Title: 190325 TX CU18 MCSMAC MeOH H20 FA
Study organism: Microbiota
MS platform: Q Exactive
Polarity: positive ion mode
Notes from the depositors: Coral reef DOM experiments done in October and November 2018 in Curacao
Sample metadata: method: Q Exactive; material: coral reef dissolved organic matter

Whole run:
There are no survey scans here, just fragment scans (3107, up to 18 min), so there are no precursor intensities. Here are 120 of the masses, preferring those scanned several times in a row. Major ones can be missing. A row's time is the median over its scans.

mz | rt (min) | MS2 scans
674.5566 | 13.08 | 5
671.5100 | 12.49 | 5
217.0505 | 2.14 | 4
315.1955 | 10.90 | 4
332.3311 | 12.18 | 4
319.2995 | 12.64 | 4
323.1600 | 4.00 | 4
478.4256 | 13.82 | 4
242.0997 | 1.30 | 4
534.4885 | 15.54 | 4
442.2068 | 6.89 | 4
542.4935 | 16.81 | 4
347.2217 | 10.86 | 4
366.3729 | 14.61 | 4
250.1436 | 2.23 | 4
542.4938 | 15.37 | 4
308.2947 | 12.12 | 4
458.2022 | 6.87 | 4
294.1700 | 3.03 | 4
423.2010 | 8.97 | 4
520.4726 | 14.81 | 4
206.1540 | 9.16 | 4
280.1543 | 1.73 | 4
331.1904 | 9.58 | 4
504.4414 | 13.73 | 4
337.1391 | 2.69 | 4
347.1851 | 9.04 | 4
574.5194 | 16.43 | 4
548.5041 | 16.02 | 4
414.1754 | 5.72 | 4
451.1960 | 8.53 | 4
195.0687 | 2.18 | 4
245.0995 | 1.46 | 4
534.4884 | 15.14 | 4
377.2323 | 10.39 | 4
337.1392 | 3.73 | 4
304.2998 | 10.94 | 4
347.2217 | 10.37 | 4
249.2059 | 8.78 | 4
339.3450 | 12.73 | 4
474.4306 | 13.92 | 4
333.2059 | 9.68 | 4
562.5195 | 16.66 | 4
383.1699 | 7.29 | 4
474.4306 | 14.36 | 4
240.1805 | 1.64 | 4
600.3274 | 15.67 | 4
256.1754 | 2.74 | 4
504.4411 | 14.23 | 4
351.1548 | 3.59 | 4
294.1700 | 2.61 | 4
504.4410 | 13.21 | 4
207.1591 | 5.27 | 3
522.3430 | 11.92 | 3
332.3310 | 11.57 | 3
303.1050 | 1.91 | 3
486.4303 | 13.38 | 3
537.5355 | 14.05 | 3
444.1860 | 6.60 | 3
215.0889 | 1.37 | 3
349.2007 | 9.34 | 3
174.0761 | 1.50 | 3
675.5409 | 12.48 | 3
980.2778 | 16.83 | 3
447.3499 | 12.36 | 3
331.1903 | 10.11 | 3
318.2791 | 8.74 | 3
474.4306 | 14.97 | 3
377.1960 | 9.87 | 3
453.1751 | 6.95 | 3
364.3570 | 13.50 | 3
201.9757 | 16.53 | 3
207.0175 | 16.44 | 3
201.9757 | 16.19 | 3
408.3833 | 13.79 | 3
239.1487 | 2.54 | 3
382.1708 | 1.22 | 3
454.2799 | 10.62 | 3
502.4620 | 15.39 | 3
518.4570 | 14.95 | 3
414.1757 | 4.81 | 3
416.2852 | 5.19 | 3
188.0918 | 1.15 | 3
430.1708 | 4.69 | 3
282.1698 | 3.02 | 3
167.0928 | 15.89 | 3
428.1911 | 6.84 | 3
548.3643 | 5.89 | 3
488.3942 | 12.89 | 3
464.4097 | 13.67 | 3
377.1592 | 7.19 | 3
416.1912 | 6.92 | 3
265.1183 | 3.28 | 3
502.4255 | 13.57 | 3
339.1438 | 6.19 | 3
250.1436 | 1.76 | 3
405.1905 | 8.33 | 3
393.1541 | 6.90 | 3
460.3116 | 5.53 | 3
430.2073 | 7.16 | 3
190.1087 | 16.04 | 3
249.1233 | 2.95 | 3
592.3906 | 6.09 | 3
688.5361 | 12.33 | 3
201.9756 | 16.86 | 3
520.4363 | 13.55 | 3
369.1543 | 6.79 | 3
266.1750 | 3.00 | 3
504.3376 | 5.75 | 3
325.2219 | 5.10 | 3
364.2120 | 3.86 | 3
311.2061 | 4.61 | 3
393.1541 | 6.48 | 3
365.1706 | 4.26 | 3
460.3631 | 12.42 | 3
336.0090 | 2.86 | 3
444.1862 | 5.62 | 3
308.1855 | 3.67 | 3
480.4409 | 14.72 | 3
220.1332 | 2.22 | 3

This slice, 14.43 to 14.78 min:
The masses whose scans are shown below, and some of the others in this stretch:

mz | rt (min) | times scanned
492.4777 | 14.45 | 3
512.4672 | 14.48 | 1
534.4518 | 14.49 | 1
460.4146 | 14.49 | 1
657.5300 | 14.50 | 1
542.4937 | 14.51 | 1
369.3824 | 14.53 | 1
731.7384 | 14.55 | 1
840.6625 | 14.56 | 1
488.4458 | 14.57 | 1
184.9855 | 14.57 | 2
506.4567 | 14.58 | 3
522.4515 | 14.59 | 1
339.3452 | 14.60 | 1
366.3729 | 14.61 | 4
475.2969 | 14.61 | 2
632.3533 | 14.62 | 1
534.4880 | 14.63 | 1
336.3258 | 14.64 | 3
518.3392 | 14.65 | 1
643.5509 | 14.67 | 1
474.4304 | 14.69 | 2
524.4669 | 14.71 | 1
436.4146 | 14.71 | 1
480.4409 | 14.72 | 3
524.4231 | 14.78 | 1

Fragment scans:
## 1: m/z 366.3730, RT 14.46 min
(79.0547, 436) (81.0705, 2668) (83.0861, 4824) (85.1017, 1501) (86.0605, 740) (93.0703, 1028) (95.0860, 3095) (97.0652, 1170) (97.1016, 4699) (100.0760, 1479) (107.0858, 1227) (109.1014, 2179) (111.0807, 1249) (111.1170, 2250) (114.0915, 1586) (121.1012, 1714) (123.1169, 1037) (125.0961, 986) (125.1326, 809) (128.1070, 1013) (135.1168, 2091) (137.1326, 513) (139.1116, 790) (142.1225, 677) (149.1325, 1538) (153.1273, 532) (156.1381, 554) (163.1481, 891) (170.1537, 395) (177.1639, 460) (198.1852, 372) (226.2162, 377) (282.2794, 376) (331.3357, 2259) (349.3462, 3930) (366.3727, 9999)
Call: C24H48NO+; most likely C24H47NO as [M+H]+. No structure assigned. (p = 0.93).
Assigned peaks:
  366.3727 C24H48NO+ (precursor)
  331.3357 C24H43+ loss of H2O + NH3
  282.2794 C18H36NO+ loss of C6H12
  226.2162 C14H28NO+ loss of C10H20
  198.1852 C12H24NO+ loss of C12H24
  177.1639 C13H21+
  170.1537 C10H20NO+ loss of C14H28
  163.1481 C12H19+
  156.1381 C9H18NO+
  153.1273 C10H17O+
  149.1325 C11H17+
  142.1225 C8H16NO+
  139.1116 C9H15O+
  137.1326 C10H17+
  135.1168 C10H15+
  128.1070 C7H14NO+
  125.1326 C9H17+
  125.0961 C8H13O+
  123.1169 C9H15+
  121.1012 C9H13+
  114.0915 C6H12NO+
  111.1170 C8H15+
  111.0807 C7H11O+
  109.1014 C8H13+
  107.0858 C8H11+
  100.0760 C5H10NO+
  97.1016 C7H13+
  97.0652 C6H9O+
  95.0860 C7H11+
  93.0703 C7H9+
  86.0605 C4H8NO+
  85.1017 C6H13+
  83.0861 C6H11+
  81.0705 C6H9+
  79.0547 C6H7+

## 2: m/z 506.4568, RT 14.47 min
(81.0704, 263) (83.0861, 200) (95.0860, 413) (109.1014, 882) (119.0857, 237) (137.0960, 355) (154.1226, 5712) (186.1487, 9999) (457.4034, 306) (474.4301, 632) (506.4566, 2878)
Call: Ion formula C32H60NO3+; adduct and structure open. (p = 0.99).
Assigned peaks:
  506.4566 C32H60NO3+ (precursor)
  186.1487 C10H20NO2+
  154.1226 C9H16NO+
  109.1014 C8H13+
  95.0860 C7H11+

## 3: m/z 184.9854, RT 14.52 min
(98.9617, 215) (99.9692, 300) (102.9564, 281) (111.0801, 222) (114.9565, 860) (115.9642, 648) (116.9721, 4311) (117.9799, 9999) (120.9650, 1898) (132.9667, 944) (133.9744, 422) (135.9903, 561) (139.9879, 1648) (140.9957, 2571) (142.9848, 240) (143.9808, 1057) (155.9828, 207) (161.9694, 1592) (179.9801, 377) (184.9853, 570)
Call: Likely inorganic or metal-containing ion. (p = 0.80)

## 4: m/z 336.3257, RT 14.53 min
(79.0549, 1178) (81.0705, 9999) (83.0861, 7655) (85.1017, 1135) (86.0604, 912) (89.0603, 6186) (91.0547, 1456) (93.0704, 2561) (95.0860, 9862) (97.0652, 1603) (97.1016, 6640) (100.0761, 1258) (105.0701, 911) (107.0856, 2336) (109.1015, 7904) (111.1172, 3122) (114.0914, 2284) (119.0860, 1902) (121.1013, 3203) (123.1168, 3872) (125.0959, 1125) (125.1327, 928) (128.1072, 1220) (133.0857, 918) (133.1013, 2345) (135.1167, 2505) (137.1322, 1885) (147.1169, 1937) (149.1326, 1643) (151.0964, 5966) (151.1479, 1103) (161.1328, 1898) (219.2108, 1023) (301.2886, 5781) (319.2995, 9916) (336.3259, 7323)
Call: C22H42NO+; most likely C22H41NO as [M+H]+. No structure assigned. (p = 0.94).
Assigned peaks:
  336.3259 C22H42NO+ (precursor)
  319.2995 C22H39O+ loss of NH3
  219.2108 C16H27+ loss of C6H15NO
  161.1328 C12H17+
  151.1479 C11H19+ loss of C11H23NO
  149.1326 C11H17+ loss of C11H25NO
  147.1169 C11H15+
  137.1322 C10H17+ loss of C12H25NO
  135.1167 C10H15+
  133.1013 C10H13+
  128.1072 C7H14NO+
  125.1327 C9H17+
  125.0959 C8H13O+
  123.1168 C9H15+
  121.1013 C9H13+
  119.0860 C9H11+
  114.0914 C6H12NO+
  111.1172 C8H15+
  109.1015 C8H13+
  107.0856 C8H11+
  105.0701 C8H9+
  100.0761 C5H10NO+
  97.1016 C7H13+
  97.0652 C6H9O+
  95.0860 C7H11+
  93.0704 C7H9+
  91.0547 C7H7+
  86.0604 C4H8NO+
  85.1017 C6H13+
  83.0861 C6H11+
  81.0705 C6H9+
  79.0549 C6H7+

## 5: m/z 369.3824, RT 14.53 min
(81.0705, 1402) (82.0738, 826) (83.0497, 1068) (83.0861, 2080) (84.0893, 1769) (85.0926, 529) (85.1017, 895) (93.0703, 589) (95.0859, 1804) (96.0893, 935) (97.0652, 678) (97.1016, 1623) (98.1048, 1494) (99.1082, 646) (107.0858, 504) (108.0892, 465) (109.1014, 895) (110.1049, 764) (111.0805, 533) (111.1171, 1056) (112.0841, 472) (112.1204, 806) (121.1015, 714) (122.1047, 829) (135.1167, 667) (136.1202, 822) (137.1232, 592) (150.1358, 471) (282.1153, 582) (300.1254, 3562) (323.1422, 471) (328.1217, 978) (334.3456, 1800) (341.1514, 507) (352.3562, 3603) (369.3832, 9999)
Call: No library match. No formula scored well. Losses from the precursor: NH3 to 352.3562, H2O + NH3 to 334.3456. By mass alone: 135.1167 C10H15+, 121.1015 C9H13+, 111.1171 C8H15+, 111.0805 C7H11O+, 109.1014 C8H13+, 107.0858 C8H11+, 97.1016 C7H13+, 97.0652 C6H9O+, 95.0859 C7H11+, 93.0703 C7H9+, 85.1017 C6H13+, 83.0861 C6H11+, 83.0497 C5H7O+, 81.0705 C6H9+.

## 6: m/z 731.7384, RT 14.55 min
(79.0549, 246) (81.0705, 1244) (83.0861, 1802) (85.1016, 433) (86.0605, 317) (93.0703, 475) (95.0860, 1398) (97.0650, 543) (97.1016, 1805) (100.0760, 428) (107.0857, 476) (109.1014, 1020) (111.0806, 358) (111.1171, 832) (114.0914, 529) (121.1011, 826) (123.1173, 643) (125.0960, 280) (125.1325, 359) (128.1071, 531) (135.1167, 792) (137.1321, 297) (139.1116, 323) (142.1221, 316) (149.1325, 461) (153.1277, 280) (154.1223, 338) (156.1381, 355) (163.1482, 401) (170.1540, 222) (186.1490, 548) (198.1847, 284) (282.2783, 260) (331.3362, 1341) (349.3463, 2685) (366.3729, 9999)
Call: Elutes with scan 1, and the two masses fit one molecule, C24H47NO, as [M+H]+ there and [2M+H]+ here. Tentatively the lipid FA 24:1 amide (C24H47NO, [2M+H]+). Another ion of the same compound would help confirm this. (p = 0.74).
Assigned peaks:
  366.3729 C24H48NO+
  349.3463 C24H45O+
  331.3362 C24H43+
  186.1490 C10H20NO2+
  163.1482 C12H19+
  149.1325 C11H17+
  135.1167 C10H15+
  128.1071 C7H14NO+
  123.1173 C9H15+
  121.1011 C9H13+
  114.0914 C6H12NO+
  111.1171 C8H15+
  109.1014 C8H13+
  107.0857 C8H11+
  100.0760 C5H10NO+
  97.1016 C7H13+
  97.0650 C6H9O+
  95.0860 C7H11+
  93.0703 C7H9+
  85.1016 C6H13+
  83.0861 C6H11+
  81.0705 C6H9+

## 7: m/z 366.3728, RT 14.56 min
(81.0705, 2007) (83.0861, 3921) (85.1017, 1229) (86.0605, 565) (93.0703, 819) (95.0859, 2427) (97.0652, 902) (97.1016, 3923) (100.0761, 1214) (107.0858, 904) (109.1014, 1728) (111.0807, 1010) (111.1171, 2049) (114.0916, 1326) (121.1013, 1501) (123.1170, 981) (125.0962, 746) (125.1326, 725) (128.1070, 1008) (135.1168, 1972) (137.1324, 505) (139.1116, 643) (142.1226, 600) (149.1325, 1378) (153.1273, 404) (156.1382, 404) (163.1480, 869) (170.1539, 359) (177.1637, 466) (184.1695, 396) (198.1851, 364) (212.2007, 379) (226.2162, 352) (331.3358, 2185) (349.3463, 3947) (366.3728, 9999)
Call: Comes out with scan 6, and the two masses fit one molecule, C24H47NO, as [2M+H]+ there and [M+H]+ here. So this ion is probably C24H48NO+.
Assigned peaks:
  366.3728 C24H48NO+ (precursor)
  349.3463 C24H45O+ loss of NH3
  331.3358 C24H43+ loss of H2O + NH3
  226.2162 C14H28NO+ loss of C10H20
  212.2007 C13H26NO+ loss of C11H22
  198.1851 C12H24NO+ loss of C12H24
  184.1695 C11H22NO+ loss of C13H26
  177.1637 C13H21+
  170.1539 C10H20NO+ loss of C14H28
  163.1480 C12H19+
  156.1382 C9H18NO+
  153.1273 C10H17O+
  149.1325 C11H17+
  142.1226 C8H16NO+
  139.1116 C9H15O+
  137.1324 C10H17+
  135.1168 C10H15+
  128.1070 C7H14NO+
  125.1326 C9H17+
  125.0962 C8H13O+
  123.1170 C9H15+
  121.1013 C9H13+
  114.0916 C6H12NO+
  111.1171 C8H15+
  111.0807 C7H11O+
  109.1014 C8H13+
  107.0858 C8H11+
  100.0761 C5H10NO+
  97.1016 C7H13+
  97.0652 C6H9O+
  95.0859 C7H11+
  93.0703 C7H9+
  86.0605 C4H8NO+
  85.1017 C6H13+
  83.0861 C6H11+
  81.0705 C6H9+

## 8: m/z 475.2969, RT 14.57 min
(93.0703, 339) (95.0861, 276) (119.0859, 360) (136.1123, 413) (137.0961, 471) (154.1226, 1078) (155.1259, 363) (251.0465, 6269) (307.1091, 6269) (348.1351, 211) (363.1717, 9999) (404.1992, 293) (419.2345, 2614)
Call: [M+H]+ of C28H43O4P; best candidate, uncertain: bis(2,4-ditert-butylphenyl) hydrogen phosphate, CC(C)(C)c1ccc(OP(=O)(O)Oc2ccc(C(C)(C)C)cc2C(C)(C)C)c(C(C)(C)C)c1. (p = 0.58).
Candidates for C28H43O4P [M+H]+, with the chance of each:
  bis(2,4-ditert-butylphenyl) hydrogen phosphate, CC(C)(C)c1ccc(OP(=O)(O)Oc2ccc(C(C)(C)C)cc2C(C)(C)C)c(C(C)(C)C)c1: 0.58
  something else: 0.42
Assigned peaks:
  419.2345 C24H36O4P+ loss of C4H8
  363.1717 C20H28O4P+ loss of C8H16
  307.1091 C16H20O4P+ loss of C12H24
  251.0465 C12H12O4P+
  137.0961 C9H13O+

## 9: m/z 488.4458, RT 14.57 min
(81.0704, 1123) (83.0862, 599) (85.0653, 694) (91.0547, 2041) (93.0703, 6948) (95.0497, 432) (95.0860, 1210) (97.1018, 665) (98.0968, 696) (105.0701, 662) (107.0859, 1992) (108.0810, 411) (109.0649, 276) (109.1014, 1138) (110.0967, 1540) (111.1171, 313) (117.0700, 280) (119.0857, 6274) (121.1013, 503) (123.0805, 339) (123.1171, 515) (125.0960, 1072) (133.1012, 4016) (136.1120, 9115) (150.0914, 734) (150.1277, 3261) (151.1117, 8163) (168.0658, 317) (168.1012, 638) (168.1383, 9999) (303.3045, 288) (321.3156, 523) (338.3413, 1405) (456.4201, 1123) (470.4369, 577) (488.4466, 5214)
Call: Ion formula probably C32H58NO2+. (p = 0.69).
Assigned peaks:
  488.4466 C32H58NO2+ (precursor)
  470.4369 C32H56NO+ loss of H2O
  456.4201 C31H54NO+ loss of CH4O
  321.3156 C22H41O+ loss of C10H17NO
  168.1383 C10H18NO+
  151.1117 C10H15O+
  150.1277 C10H16N+
  150.0914 C9H12NO+
  136.1120 C9H14N+
  133.1012 C10H13+
  125.0960 C8H13O+
  123.1171 C9H15+
  121.1013 C9H13+
  119.0857 C9H11+
  110.0967 C7H12N+
  109.1014 C8H13+
  108.0810 C7H10N+
  107.0859 C8H11+
  105.0701 C8H9+
  98.0968 C6H12N+
  97.1018 C7H13+
  95.0860 C7H11+
  95.0497 C6H7O+
  93.0703 C7H9+
  91.0547 C7H7+
  85.0653 C5H9O+
  83.0862 C6H11+
  81.0704 C6H9+

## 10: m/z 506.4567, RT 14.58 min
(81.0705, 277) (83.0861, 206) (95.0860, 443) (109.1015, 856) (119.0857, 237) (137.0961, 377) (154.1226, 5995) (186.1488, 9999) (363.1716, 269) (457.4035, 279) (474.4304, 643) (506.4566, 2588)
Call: Ion formula C32H60NO3+; adduct and structure open. (p = 0.99).
Assigned peaks:
  506.4566 C32H60NO3+ (precursor)
  474.4304 C31H56NO2+ loss of CH4O
  186.1488 C10H20NO2+
  154.1226 C9H16NO+
  109.1015 C8H13+
  95.0860 C7H11+

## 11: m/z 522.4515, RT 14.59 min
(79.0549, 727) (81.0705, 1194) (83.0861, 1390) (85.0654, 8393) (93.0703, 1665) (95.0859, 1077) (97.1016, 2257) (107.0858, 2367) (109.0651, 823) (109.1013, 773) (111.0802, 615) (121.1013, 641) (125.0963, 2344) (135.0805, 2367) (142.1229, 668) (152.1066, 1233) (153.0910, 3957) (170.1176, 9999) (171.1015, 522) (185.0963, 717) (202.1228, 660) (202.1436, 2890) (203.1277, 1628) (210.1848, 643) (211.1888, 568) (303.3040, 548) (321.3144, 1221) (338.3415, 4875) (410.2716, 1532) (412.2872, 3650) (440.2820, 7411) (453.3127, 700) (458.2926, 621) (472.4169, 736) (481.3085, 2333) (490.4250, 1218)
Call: Ion formula probably C32H60NO4+. (p = 0.57).
Assigned peaks:
  472.4169 C31H54NO2+
  338.3415 C22H44NO+ loss of C10H16O3
  210.1848 C13H24NO+
  203.1277 C10H19O4+
  202.1436 C10H20NO3+
  202.1228 C13H16NO+
  185.0963 C13H13O+
  171.1015 C9H15O3+
  170.1176 C9H16NO2+
  153.0910 C9H13O2+
  152.1066 C9H14NO+
  142.1229 C8H16NO+
  135.0805 C9H11O+
  125.0963 C8H13O+
  121.1013 C9H13+
  111.0802 C7H11O+
  109.1013 C8H13+
  109.0651 C7H9O+
  107.0858 C8H11+
  97.1016 C7H13+
  95.0859 C7H11+
  93.0703 C7H9+
  85.0654 C5H9O+
  83.0861 C6H11+
  81.0705 C6H9+
  79.0549 C6H7+

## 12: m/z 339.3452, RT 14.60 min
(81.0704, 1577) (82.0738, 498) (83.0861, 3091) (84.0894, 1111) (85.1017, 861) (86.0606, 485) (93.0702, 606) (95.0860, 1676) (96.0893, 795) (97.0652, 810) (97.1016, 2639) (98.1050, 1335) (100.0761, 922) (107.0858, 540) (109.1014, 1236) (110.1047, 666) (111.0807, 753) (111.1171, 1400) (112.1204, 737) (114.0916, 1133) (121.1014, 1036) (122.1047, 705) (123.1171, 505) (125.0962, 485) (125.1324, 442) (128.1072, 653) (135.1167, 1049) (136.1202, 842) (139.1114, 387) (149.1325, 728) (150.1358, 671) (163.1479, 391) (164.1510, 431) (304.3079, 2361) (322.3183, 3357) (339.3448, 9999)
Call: Ion formula C22H44NO+; adduct and structure open. What was isolated is the M+1 isotope of that ion. (p = 0.98)

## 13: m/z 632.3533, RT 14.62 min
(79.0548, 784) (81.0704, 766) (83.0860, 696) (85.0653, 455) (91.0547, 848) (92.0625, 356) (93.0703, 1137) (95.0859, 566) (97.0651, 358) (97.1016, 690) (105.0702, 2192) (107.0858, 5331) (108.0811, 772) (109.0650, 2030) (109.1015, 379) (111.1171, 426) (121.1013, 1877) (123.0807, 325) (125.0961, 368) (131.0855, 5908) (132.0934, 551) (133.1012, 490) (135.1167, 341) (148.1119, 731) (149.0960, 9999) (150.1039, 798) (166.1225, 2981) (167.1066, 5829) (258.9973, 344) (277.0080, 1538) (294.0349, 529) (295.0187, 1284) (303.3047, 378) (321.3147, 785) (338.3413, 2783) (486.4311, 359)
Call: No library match. No formula scored well. By mass alone: 166.1225 C10H16NO+, 149.0960 C10H13O+, 148.1119 C10H14N+, 131.0855 C10H11+, 121.1013 C9H13+, 109.0650 C7H9O+, 108.0811 C7H10N+, 107.0858 C8H11+, 105.0702 C8H9+, 97.1016 C7H13+, 95.0859 C7H11+, 93.0703 C7H9+, 91.0547 C7H7+, 83.0860 C6H11+, 81.0704 C6H9+, 79.0548 C6H7+.

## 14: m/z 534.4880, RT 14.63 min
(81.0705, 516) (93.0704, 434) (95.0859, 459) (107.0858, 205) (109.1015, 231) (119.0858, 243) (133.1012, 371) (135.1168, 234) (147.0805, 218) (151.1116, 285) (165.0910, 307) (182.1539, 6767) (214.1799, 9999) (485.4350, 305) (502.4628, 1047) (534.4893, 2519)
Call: Ion formula probably C34H64NO3+. (p = 0.72).
Assigned peaks:
  534.4893 C34H64NO3+ (precursor)
  502.4628 C33H60NO2+ loss of CH4O
  214.1799 C12H24NO2+
  182.1539 C11H20NO+
  95.0859 C7H11+
  93.0704 C7H9+
  81.0705 C6H9+

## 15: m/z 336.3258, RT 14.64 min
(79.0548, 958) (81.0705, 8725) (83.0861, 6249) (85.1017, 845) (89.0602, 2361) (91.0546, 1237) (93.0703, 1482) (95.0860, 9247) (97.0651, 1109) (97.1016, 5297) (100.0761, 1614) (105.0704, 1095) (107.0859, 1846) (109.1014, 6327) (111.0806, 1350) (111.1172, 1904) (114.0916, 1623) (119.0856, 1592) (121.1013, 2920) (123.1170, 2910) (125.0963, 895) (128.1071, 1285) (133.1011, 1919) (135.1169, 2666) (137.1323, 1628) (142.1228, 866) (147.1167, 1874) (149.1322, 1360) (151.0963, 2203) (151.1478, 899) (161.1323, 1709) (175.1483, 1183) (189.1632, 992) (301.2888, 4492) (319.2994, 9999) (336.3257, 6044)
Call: C22H42NO+; most likely C22H41NO as [M+H]+. No structure assigned. (p = 0.95).
Assigned peaks:
  336.3257 C22H42NO+ (precursor)
  319.2994 C22H39O+ loss of NH3
  301.2888 C22H37+ loss of H2O + NH3
  175.1483 C13H19+
  161.1323 C12H17+
  151.1478 C11H19+ loss of C11H23NO
  149.1322 C11H17+ loss of C11H25NO
  147.1167 C11H15+
  142.1228 C8H16NO+ loss of C14H26
  137.1323 C10H17+ loss of C12H25NO
  135.1169 C10H15+
  133.1011 C10H13+
  128.1071 C7H14NO+
  125.0963 C8H13O+
  123.1170 C9H15+
  121.1013 C9H13+
  119.0856 C9H11+
  114.0916 C6H12NO+
  111.1172 C8H15+
  111.0806 C7H11O+
  109.1014 C8H13+
  107.0859 C8H11+
  105.0704 C8H9+
  100.0761 C5H10NO+
  97.1016 C7H13+
  97.0651 C6H9O+
  95.0860 C7H11+
  93.0703 C7H9+
  91.0546 C7H7+
  85.1017 C6H13+
  83.0861 C6H11+
  81.0705 C6H9+
  79.0548 C6H7+

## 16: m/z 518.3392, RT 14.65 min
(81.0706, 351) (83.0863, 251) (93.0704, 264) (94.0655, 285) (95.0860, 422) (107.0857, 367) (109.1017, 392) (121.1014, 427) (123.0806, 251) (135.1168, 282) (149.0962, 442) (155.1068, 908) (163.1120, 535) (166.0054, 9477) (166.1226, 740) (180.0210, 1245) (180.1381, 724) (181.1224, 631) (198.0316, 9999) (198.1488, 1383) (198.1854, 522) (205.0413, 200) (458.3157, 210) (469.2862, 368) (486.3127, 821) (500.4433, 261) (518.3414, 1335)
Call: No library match. No formula scored well. By mass alone: 166.1226 C10H16NO+, 163.1120 C11H15O+, 155.1068 C9H15O2+.

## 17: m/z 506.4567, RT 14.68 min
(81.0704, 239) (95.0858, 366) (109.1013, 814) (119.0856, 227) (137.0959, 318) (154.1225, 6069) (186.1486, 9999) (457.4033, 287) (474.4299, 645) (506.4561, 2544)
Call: C32H60NO3+; most likely C32H59NO3 as [M+H]+. No structure assigned. (p = 0.91).
Candidates for C32H59NO3 [M+H]+, with the chance of each:
  CCCCCCCCC=CCCCCCCCCCCCC(=O)NCC1(CC(=O)OC)CCCCC1 (in silico): 0.20
  something else: 0.80
Assigned peaks:
  506.4561 C32H60NO3+ (precursor)
  186.1486 C10H20NO2+
  154.1225 C9H16NO+
  109.1013 C8H13+

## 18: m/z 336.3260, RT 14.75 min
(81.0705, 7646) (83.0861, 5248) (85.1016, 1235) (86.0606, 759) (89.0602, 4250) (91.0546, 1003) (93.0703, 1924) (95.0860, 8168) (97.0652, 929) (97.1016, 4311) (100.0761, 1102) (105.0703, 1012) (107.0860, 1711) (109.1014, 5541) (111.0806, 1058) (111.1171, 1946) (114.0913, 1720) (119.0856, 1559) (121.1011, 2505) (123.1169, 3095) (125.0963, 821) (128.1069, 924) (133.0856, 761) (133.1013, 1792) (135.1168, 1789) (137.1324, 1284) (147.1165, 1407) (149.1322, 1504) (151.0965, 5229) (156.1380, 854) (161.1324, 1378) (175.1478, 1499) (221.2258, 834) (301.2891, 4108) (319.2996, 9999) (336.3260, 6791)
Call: C22H42NO+; most likely C22H41NO as [M+H]+. No structure assigned. (p = 0.94).
Assigned peaks:
  336.3260 C22H42NO+ (precursor)
  319.2996 C22H39O+ loss of NH3
  301.2891 C22H37+ loss of H2O + NH3
  175.1478 C13H19+
  161.1324 C12H17+
  156.1380 C9H18NO+ loss of C13H24
  149.1322 C11H17+ loss of C11H25NO
  147.1165 C11H15+
  137.1324 C10H17+ loss of C12H25NO
  135.1168 C10H15+
  133.1013 C10H13+
  128.1069 C7H14NO+
  125.0963 C8H13O+
  123.1169 C9H15+
  121.1011 C9H13+
  119.0856 C9H11+
  114.0913 C6H12NO+
  111.1171 C8H15+
  111.0806 C7H11O+
  109.1014 C8H13+
  107.0860 C8H11+
  105.0703 C8H9+
  100.0761 C5H10NO+
  97.1016 C7H13+
  97.0652 C6H9O+
  95.0860 C7H11+
  93.0703 C7H9+
  91.0546 C7H7+
  86.0606 C4H8NO+
  85.1016 C6H13+
  83.0861 C6H11+
  81.0705 C6H9+

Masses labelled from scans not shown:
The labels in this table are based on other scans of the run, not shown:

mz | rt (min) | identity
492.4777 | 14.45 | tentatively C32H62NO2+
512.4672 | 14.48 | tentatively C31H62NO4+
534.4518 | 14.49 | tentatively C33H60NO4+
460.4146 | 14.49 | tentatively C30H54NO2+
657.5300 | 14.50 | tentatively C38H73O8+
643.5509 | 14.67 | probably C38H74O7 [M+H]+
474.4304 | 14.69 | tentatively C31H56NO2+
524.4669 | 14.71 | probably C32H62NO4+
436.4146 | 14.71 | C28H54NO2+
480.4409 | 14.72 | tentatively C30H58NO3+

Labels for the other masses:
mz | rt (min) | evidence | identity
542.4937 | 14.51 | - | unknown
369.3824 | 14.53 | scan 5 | unknown
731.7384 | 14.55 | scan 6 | tentatively FA 24:1 amide, C24H47NO [2M+H]+, usually a lab contaminant
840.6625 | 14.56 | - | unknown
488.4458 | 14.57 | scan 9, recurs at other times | tentatively C32H58NO2+ (perhaps background, or a peak's tail)
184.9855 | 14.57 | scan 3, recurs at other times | probably an inorganic or metal-containing ion (perhaps background, or a peak's tail)
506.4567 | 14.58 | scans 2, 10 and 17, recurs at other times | probably C32H59NO3 [M+H]+ (perhaps background, or a peak's tail)
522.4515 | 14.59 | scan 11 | tentatively C32H60NO4+
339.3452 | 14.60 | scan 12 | perhaps an isotope peak of C22H44NO+
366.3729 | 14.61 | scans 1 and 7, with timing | probably [M+H]+ of the molecule that gives 731.7384 (tentatively FA 24:1 amide), usually a lab contaminant
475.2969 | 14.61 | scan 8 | tentatively bis(2,4-ditert-butylphenyl) hydrogen phosphate, C28H43O4P [M+H]+, usually a lab contaminant
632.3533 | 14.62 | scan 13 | unknown
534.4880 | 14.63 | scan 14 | tentatively C34H64NO3+
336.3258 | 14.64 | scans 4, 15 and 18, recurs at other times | probably C22H41NO [M+H]+ (perhaps background, or a peak's tail)
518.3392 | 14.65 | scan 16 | unknown
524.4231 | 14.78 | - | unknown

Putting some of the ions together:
- At 14.55 min, 2 masses probably come from one molecule, tentatively FA 24:1 amide (C24H47NO), usually a lab contaminant: 731.7384 [2M+H]+ and 366.3729 [M+H]+.